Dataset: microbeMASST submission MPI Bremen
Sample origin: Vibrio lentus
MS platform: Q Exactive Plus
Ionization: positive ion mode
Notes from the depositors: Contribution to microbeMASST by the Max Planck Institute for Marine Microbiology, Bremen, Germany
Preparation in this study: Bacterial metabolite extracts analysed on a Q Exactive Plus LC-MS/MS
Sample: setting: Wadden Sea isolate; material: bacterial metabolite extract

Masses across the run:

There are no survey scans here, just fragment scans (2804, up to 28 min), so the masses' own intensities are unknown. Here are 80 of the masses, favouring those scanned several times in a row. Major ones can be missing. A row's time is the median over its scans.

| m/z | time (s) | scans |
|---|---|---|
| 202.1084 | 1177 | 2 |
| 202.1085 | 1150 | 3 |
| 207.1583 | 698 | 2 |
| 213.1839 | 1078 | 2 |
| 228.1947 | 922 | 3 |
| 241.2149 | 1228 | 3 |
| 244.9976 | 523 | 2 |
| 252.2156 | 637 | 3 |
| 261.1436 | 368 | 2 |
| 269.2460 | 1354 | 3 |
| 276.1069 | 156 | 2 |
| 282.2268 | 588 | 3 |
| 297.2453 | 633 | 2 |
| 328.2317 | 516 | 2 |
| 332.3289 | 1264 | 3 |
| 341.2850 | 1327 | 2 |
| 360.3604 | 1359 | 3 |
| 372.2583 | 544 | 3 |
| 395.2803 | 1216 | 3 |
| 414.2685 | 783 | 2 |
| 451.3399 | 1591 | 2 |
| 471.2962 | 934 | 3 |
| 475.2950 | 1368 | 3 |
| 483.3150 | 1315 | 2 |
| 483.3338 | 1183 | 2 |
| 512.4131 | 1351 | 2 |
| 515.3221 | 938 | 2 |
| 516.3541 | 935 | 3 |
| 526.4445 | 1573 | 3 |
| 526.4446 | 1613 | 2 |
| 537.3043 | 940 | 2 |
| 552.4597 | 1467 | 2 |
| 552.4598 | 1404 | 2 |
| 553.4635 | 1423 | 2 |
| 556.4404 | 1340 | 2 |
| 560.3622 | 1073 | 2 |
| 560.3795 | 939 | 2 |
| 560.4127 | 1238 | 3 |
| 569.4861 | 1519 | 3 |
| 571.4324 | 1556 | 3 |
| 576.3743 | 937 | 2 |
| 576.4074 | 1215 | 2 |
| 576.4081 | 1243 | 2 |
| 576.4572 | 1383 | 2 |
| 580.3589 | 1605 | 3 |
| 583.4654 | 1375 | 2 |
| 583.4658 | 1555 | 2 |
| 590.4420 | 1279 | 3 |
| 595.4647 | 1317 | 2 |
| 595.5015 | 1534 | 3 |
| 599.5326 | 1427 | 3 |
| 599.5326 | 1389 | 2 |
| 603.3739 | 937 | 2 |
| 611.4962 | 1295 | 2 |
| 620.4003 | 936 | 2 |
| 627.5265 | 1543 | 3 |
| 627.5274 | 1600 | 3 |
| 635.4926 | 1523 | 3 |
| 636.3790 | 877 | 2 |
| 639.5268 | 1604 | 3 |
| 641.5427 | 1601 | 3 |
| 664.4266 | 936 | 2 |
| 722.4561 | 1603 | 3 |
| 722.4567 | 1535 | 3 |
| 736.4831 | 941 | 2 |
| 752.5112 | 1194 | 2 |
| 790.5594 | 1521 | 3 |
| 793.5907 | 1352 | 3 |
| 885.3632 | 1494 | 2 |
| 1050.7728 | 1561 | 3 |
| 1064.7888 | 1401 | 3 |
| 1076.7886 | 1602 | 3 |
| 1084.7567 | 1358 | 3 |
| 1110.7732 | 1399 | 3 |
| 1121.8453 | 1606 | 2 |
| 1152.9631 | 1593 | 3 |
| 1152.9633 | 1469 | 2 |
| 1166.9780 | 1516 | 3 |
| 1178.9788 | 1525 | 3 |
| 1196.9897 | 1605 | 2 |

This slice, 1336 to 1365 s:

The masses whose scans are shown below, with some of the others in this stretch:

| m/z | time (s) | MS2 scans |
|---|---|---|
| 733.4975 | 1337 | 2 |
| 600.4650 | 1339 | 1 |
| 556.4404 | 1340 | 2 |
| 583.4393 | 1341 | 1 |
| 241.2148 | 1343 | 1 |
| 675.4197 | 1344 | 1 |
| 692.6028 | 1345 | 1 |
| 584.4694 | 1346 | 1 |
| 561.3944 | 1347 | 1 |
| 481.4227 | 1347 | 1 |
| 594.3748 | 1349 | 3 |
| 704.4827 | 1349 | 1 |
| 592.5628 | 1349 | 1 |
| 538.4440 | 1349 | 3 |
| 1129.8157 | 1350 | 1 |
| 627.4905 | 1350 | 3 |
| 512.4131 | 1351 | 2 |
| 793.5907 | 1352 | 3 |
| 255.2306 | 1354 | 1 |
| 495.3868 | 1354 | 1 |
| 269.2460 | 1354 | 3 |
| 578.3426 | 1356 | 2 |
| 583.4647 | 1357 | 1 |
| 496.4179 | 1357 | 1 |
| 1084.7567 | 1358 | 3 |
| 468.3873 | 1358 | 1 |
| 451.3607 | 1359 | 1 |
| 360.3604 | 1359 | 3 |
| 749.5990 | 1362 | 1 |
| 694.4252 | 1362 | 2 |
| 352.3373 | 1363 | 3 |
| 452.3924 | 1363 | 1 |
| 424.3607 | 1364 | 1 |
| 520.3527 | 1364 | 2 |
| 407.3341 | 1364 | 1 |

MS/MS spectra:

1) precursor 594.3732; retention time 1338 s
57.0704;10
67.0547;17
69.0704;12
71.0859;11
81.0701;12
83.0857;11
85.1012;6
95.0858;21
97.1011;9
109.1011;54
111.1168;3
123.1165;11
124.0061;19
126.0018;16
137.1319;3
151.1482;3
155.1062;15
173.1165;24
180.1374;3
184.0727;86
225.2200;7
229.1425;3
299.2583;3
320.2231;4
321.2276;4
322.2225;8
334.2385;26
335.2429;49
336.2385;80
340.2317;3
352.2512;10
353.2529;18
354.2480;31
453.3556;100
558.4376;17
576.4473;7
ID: Ion formula probably C29H57NO9P+. Estimated probability 0.78. Likely class: Glycerophospholipids.
Peak formulas, by exact mass:
57.0704 = C4H9+
67.0547 = C5H7+
69.0704 = C5H9+
71.0859 = C5H11+
81.0701 = C6H9+
83.0857 = C6H11+
85.1012 = C6H13+
95.0858 = C7H11+
97.1011 = C7H13+
109.1011 = C8H13+
123.1165 = C9H15+
155.1062 = C9H15O2+
173.1165 = C9H17O3+
184.0727 = C5H15NO4P+
225.2200 = C15H29O+
322.2225 = C15H32NO6+
335.2429 = C17H35O6+
336.2385 = C16H34NO6+
453.3556 = C27H49O5+

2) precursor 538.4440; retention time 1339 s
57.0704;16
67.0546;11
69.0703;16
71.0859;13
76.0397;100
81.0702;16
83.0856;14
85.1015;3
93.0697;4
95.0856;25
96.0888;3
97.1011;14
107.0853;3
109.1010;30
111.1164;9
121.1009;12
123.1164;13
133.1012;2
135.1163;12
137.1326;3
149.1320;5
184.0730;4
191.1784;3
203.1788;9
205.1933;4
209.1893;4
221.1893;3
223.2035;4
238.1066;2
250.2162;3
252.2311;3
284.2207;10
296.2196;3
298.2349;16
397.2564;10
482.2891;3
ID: Ion C32H60NO5+, likely [M+H]+ of C32H59NO5; structure open. Estimated probability 0.98. Likely class: Carboxylic acids and derivatives.
Peak formulas, by exact mass:
57.0704 = C4H9+
67.0546 = C5H7+
69.0703 = C5H9+
71.0859 = C5H11+
76.0397 = C2H6NO2+
81.0702 = C6H9+
83.0856 = C6H11+
93.0697 = C7H9+
95.0856 = C7H11+
97.1011 = C7H13+
109.1010 = C8H13+
111.1164 = C8H15+
121.1009 = C9H13+
123.1164 = C9H15+
135.1163 = C10H15+
149.1320 = C11H17+
203.1788 = C15H23+
209.1893 = C14H25O+
284.2207 = C16H30NO3+
Possible structures for C32H59NO5 [M+H]+ (probability):
CCCCCC=CC(CCCCCCC(=O)NCC(=O)O)OC(=O)CCCCCCCCCCCCCC 24%
CC(C)CCCCCCCC=CCCC(=O)OC(CCCCCCCCCC(C)C)CC(=O)NCC(=O)O (in silico) 5%
not listed 71%

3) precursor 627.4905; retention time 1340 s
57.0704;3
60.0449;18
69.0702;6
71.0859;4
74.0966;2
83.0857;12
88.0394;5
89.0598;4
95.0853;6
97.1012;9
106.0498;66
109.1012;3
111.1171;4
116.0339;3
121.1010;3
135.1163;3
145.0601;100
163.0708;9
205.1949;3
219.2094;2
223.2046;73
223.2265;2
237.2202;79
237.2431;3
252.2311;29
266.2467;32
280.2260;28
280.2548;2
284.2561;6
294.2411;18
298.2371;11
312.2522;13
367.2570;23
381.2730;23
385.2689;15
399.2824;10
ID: Ion C35H67N2O7+, likely [M+H]+ of C35H66N2O7; structure open. Estimated probability 1.00. Likely class: Carboxylic acids and derivatives.
Peak formulas, by exact mass:
60.0449 = C2H6NO+
69.0702 = C5H9+
83.0857 = C6H11+
88.0394 = C3H6NO2+
95.0853 = C7H11+
97.1012 = C7H13+
106.0498 = C3H8NO3+
145.0601 = C5H9N2O3+
163.0708 = C5H11N2O4+
223.2046 = C15H27O+
237.2202 = C16H29O+
252.2311 = C16H30NO+
266.2467 = C17H32NO+
280.2260 = C17H30NO2+
298.2371 = C17H32NO3+
312.2522 = C18H34NO3+
381.2730 = C21H37N2O4+
385.2689 = C20H37N2O5+
Possible structures for C35H66N2O7 [M+H]+ (probability):
CCCCCCCCCCCCCCC(=O)OC(CCCCCCC)CCCCCCC(=O)NCC(=O)NC(CO)C(=O)O 9%
NAGlySer 14:0/16:0, CCCCCCCCCCCCCC(=O)OC(CCCCCCCC)CCCCCCC(=O)NCC(=O)NC(CO)C(=O)O 5%
CC(C)CCCCCCCCCCC(=O)OC(CCCCCCCCCCC(C)C)CC(=O)NCC(=O)NC(CO)C(=O)O (in silico) 3%
not listed 83%

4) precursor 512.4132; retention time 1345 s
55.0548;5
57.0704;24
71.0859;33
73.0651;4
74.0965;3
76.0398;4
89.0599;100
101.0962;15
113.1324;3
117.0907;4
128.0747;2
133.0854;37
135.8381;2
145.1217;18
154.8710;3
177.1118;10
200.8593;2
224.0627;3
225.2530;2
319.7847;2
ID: [M+NH4]+ of C26H54O8; probably Dodecylheptaglycol, CCCCCCCCCCCCOCCOCCOCCOCCOCCOCCOCCO or a near isomer. Estimated probability 0.71.
Peak formulas, by exact mass:
55.0548 = C4H7+
57.0704 = C4H9+
71.0859 = C5H11+
89.0599 = C4H9O2+
101.0962 = C6H13O+
133.0854 = C6H13O3+
145.1217 = C8H17O2+
177.1118 = C8H17O4+

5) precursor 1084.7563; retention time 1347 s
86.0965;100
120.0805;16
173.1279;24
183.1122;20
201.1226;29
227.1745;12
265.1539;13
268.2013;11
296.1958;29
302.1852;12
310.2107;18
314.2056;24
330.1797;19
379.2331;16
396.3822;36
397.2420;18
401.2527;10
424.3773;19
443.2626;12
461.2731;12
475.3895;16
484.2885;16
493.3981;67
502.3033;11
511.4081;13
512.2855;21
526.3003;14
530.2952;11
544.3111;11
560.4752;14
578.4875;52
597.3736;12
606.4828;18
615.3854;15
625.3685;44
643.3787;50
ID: Fragments with one fitting formula: 120.0805 C8H10N+, 86.0965 C5H12N+.

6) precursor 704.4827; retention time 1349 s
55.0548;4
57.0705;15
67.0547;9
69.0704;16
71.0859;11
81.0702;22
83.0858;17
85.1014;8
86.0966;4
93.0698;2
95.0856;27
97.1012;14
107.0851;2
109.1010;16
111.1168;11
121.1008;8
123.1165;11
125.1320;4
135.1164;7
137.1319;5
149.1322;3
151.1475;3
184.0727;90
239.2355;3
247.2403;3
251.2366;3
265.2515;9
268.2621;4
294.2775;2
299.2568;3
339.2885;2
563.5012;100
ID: Tentatively the lipid PS 31:0 (C37H72NO10P, [M+H-H2O]+). Estimated probability 0.69.
Peak formulas, by exact mass:
57.0705 = C4H9+
67.0547 = C5H7+
69.0704 = C5H9+
71.0859 = C5H11+
81.0702 = C6H9+
83.0858 = C6H11+
85.1014 = C6H13+
95.0856 = C7H11+
97.1012 = C7H13+
109.1010 = C8H13+
111.1168 = C8H15+
121.1008 = C9H13+
123.1165 = C9H15+
135.1164 = C10H15+
137.1319 = C10H17+
184.0727 = C5H15NO4P+
265.2515 = C18H33O+
563.5012 = C36H67O4+

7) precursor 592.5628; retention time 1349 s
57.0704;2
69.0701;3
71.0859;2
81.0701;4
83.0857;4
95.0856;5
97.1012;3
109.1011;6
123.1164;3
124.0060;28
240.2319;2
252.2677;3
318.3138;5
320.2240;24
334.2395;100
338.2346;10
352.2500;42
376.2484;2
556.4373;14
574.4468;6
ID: Ion formula probably C38H74NO3+. Some main peaks are unassigned, so the spectrum may be mixed.

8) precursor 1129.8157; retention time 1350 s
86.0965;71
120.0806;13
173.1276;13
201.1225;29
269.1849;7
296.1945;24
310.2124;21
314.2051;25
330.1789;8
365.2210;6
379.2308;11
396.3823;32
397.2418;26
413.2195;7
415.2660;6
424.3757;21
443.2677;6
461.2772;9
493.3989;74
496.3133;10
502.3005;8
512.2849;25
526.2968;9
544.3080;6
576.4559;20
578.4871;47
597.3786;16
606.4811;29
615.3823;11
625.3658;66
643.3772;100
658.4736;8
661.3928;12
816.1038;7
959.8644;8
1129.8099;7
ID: Fragments with one fitting formula: 120.0806 C8H10N+, 86.0965 C5H12N+.

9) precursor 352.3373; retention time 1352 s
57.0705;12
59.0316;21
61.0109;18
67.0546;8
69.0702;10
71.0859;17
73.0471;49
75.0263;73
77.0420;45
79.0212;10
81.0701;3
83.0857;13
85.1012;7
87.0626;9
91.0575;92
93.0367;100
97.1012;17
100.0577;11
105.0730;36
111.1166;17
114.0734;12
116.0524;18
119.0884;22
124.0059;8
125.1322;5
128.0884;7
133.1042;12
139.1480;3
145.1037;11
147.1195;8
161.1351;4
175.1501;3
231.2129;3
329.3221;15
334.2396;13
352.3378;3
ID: Fragments with one fitting formula: 111.1166 C8H15+, 97.1012 C7H13+, 85.1012 C6H13+, 83.0857 C6H11+, 71.0859 C5H11+, 69.0702 C5H9+, 67.0546 C5H7+.

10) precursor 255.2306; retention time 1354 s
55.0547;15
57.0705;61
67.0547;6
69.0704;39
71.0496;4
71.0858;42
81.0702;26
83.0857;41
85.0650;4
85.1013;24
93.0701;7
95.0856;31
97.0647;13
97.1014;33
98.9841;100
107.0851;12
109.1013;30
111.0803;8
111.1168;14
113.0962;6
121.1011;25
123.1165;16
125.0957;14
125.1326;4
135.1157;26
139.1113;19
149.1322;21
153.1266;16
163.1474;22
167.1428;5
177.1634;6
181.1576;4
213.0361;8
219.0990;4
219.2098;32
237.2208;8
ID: Ion formula C16H31O2+; adduct and structure open. Estimated probability 1.00. Likely class: Fatty Acyls.
Peak formulas, by exact mass:
55.0547 = C4H7+
57.0705 = C4H9+
67.0547 = C5H7+
69.0704 = C5H9+
71.0496 = C4H7O+
71.0858 = C5H11+
81.0702 = C6H9+
83.0857 = C6H11+
85.1013 = C6H13+
93.0701 = C7H9+
95.0856 = C7H11+
97.0647 = C6H9O+
97.1014 = C7H13+
107.0851 = C8H11+
109.1013 = C8H13+
111.0803 = C7H11O+
111.1168 = C8H15+
113.0962 = C7H13O+
121.1011 = C9H13+
123.1165 = C9H15+
125.0957 = C8H13O+
135.1157 = C10H15+
139.1113 = C9H15O+
153.1266 = C10H17O+
167.1428 = C11H19O+
177.1634 = C13H21+
181.1576 = C12H21O+
219.2098 = C16H27+
237.2208 = C16H29O+

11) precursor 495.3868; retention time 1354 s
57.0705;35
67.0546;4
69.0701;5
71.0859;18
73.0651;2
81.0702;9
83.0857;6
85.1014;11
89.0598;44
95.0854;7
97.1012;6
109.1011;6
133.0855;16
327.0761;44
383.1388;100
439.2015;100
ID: Appears at about the same time as scan 4, and the two masses fit one molecule, C26H54O8, as [M+NH4]+ there and [M+H]+ here. That would make the ion C26H55O8+.

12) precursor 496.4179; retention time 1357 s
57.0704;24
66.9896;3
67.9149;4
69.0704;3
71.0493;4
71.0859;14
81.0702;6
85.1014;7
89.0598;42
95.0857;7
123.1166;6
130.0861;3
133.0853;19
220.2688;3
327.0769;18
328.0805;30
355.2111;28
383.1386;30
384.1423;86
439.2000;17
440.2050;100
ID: Ion formula probably C26H58NO7+. Some main peaks are unassigned, so the spectrum may be mixed.

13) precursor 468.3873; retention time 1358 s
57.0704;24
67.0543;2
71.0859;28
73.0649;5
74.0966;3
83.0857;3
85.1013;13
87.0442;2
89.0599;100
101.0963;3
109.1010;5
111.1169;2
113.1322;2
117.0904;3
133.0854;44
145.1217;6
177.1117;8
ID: Tentatively Hexaethylene glycol monododecyl ether, CCCCCCCCCCCCOCCOCCOCCOCCOCCOCCO or a related isomer (C24H50O7, [M+NH4]+). Estimated probability 0.56. Likely class: Organooxygen compounds.
Peak formulas, by exact mass:
57.0704 = C4H9+
71.0859 = C5H11+
73.0649 = C4H9O+
85.1013 = C6H13+
109.1010 = C8H13+
145.1217 = C8H17O2+

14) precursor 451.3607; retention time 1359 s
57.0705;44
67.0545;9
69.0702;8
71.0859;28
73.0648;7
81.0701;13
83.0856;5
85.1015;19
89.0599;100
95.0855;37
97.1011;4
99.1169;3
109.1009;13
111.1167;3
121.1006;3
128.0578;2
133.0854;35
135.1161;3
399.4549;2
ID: Appears at about the same time as scan 13, and together they fit one molecule, C24H50O7, as [M+NH4]+ there and [M+H]+ here. Tentatively Hexaethylene glycol monododecyl ether, CCCCCCCCCCCCOCCOCCOCCOCCOCCOCCO or a related isomer (C24H50O7, [M+H]+). Estimated probability 0.53. Likely class: Organooxygen compounds.
Peak formulas, by exact mass:
57.0705 = C4H9+
67.0545 = C5H7+
69.0702 = C5H9+
71.0859 = C5H11+
73.0648 = C4H9O+
81.0701 = C6H9+
83.0856 = C6H11+
85.1015 = C6H13+
95.0855 = C7H11+
97.1011 = C7H13+
109.1009 = C8H13+

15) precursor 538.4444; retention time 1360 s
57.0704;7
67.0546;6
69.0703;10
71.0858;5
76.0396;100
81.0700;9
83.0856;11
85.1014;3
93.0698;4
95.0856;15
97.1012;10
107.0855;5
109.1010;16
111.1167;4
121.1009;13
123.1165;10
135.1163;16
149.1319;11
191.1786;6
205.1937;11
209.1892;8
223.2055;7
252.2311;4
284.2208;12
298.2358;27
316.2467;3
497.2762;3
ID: Tentatively CCCCCC=CCCCCCCCC(=O)OC(CCCCCCC)CCCCCCC(=O)NCC(=O)O or a related isomer (C32H59NO5, [M+H]+). Estimated probability 0.51.
Peak formulas, by exact mass:
57.0704 = C4H9+
67.0546 = C5H7+
69.0703 = C5H9+
71.0858 = C5H11+
76.0396 = C2H6NO2+
81.0700 = C6H9+
83.0856 = C6H11+
93.0698 = C7H9+
95.0856 = C7H11+
97.1012 = C7H13+
107.0855 = C8H11+
109.1010 = C8H13+
111.1167 = C8H15+
121.1009 = C9H13+
123.1165 = C9H15+
135.1163 = C10H15+
149.1319 = C11H17+
191.1786 = C14H23+
209.1892 = C14H25O+
223.2055 = C15H27O+
252.2311 = C16H30NO+
284.2208 = C16H30NO3+

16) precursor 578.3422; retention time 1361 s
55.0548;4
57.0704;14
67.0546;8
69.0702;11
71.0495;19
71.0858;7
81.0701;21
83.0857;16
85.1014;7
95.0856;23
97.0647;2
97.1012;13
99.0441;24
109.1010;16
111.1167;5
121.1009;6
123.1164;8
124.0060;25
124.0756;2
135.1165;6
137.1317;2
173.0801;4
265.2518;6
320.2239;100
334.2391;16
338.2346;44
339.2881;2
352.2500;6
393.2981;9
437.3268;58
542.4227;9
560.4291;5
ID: Ion formula probably C28H53NO9P+. This scan alone may not settle the call. Estimated probability 0.84.
Peak formulas, by exact mass:
57.0704 = C4H9+
67.0546 = C5H7+
69.0702 = C5H9+
71.0495 = C4H7O+
71.0858 = C5H11+
81.0701 = C6H9+
83.0857 = C6H11+
85.1014 = C6H13+
95.0856 = C7H11+
97.1012 = C7H13+
99.0441 = C5H7O2+
109.1010 = C8H13+
111.1167 = C8H15+
121.1009 = C9H13+
123.1164 = C9H15+
135.1165 = C10H15+
173.0801 = C8H13O4+
265.2518 = C18H33O+
393.2981 = C24H41O4+
437.3268 = C26H45O5+

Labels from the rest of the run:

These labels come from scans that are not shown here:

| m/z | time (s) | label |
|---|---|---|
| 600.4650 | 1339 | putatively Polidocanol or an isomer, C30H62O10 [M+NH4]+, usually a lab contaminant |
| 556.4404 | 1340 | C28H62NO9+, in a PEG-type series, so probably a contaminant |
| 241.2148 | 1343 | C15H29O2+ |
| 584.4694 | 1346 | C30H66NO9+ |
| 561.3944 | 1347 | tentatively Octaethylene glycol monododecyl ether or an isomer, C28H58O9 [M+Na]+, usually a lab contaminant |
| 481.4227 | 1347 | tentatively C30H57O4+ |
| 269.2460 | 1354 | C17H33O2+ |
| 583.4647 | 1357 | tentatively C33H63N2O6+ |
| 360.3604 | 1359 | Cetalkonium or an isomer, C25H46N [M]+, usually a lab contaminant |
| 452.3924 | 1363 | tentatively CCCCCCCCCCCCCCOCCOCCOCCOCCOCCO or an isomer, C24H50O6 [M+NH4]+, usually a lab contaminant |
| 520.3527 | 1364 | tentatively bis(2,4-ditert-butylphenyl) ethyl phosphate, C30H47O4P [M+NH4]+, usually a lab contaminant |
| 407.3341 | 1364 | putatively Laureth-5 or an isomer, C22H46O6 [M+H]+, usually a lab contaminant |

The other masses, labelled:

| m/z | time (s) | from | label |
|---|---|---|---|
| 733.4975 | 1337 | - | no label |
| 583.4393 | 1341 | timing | probably [M+H]+ of the molecule that gives 600.4650 (putatively Polidocanol or an isomer), usually a lab contaminant |
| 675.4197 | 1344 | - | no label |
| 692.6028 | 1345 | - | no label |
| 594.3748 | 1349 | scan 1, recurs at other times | tentatively C29H57NO9P+ (perhaps background, or a peak's tail) |
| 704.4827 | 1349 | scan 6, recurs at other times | tentatively PS 31:0, C37H72NO10P [M+H-H2O]+ (perhaps background, or a peak's tail) |
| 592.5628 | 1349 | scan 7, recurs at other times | tentatively C38H74NO3+ (the spectrum may be mixed) (perhaps background, or a peak's tail) |
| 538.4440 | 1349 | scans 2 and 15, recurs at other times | tentatively CCCCCC=CCCCCCCCC(=O)OC(CCCCCCC)CCCCCCC(=O)NCC(=O)O or an isomer, C32H59NO5 [M+H]+ (perhaps background, or a peak's tail) |
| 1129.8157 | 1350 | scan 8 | no label |
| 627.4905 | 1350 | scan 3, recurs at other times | probably C35H66N2O7 [M+H]+ (perhaps background, or a peak's tail) |
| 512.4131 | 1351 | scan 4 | likely Dodecylheptaglycol or an isomer, C26H54O8 [M+NH4]+, usually a lab contaminant |
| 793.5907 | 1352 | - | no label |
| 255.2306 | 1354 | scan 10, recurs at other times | C16H31O2+ (perhaps background, or a peak's tail) |
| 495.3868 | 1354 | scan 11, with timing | probably [M+H]+ of the molecule that gives 512.4131 (likely Dodecylheptaglycol or an isomer), usually a lab contaminant |
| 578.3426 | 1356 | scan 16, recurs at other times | tentatively C28H53NO9P+ (perhaps background, or a peak's tail) |
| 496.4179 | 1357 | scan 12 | tentatively C26H58NO7+ (the spectrum may be mixed) |
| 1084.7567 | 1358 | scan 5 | no label |
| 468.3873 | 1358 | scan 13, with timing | probably [M+NH4]+ of the molecule that gives 451.3607 (tentatively Hexaethylene glycol monododecyl ether or an isomer), usually a lab contaminant |
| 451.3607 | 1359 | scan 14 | tentatively Hexaethylene glycol monododecyl ether or an isomer, C24H50O7 [M+H]+, usually a lab contaminant |
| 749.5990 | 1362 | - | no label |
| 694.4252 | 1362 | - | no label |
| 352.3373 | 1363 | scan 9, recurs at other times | no label (perhaps background, or a peak's tail) |
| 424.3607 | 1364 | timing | probably [M+NH4]+ of the molecule that gives 407.3341 (putatively Laureth-5 or an isomer), usually a lab contaminant |

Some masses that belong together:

- At 1339 s, 2 masses probably come from one molecule, putatively Polidocanol or an isomer (C30H62O10), usually a lab contaminant: 600.4650 [M+NH4]+ and 583.4393 [M+H]+.
- At 1351 s, 2 masses probably come from one molecule, likely Dodecylheptaglycol or an isomer (C26H54O8), usually a lab contaminant: 512.4131 [M+NH4]+ and 495.3868 [M+H]+.
- At 1359 s, 2 masses probably come from one molecule, tentatively Hexaethylene glycol monododecyl ether or an isomer (C24H50O7), usually a lab contaminant: 451.3607 [M+H]+ and 468.3873 [M+NH4]+.
- At 1364 s, 2 masses probably come from one molecule, putatively Laureth-5 or an isomer (C22H46O6), usually a lab contaminant: 407.3341 [M+H]+ and 424.3607 [M+NH4]+.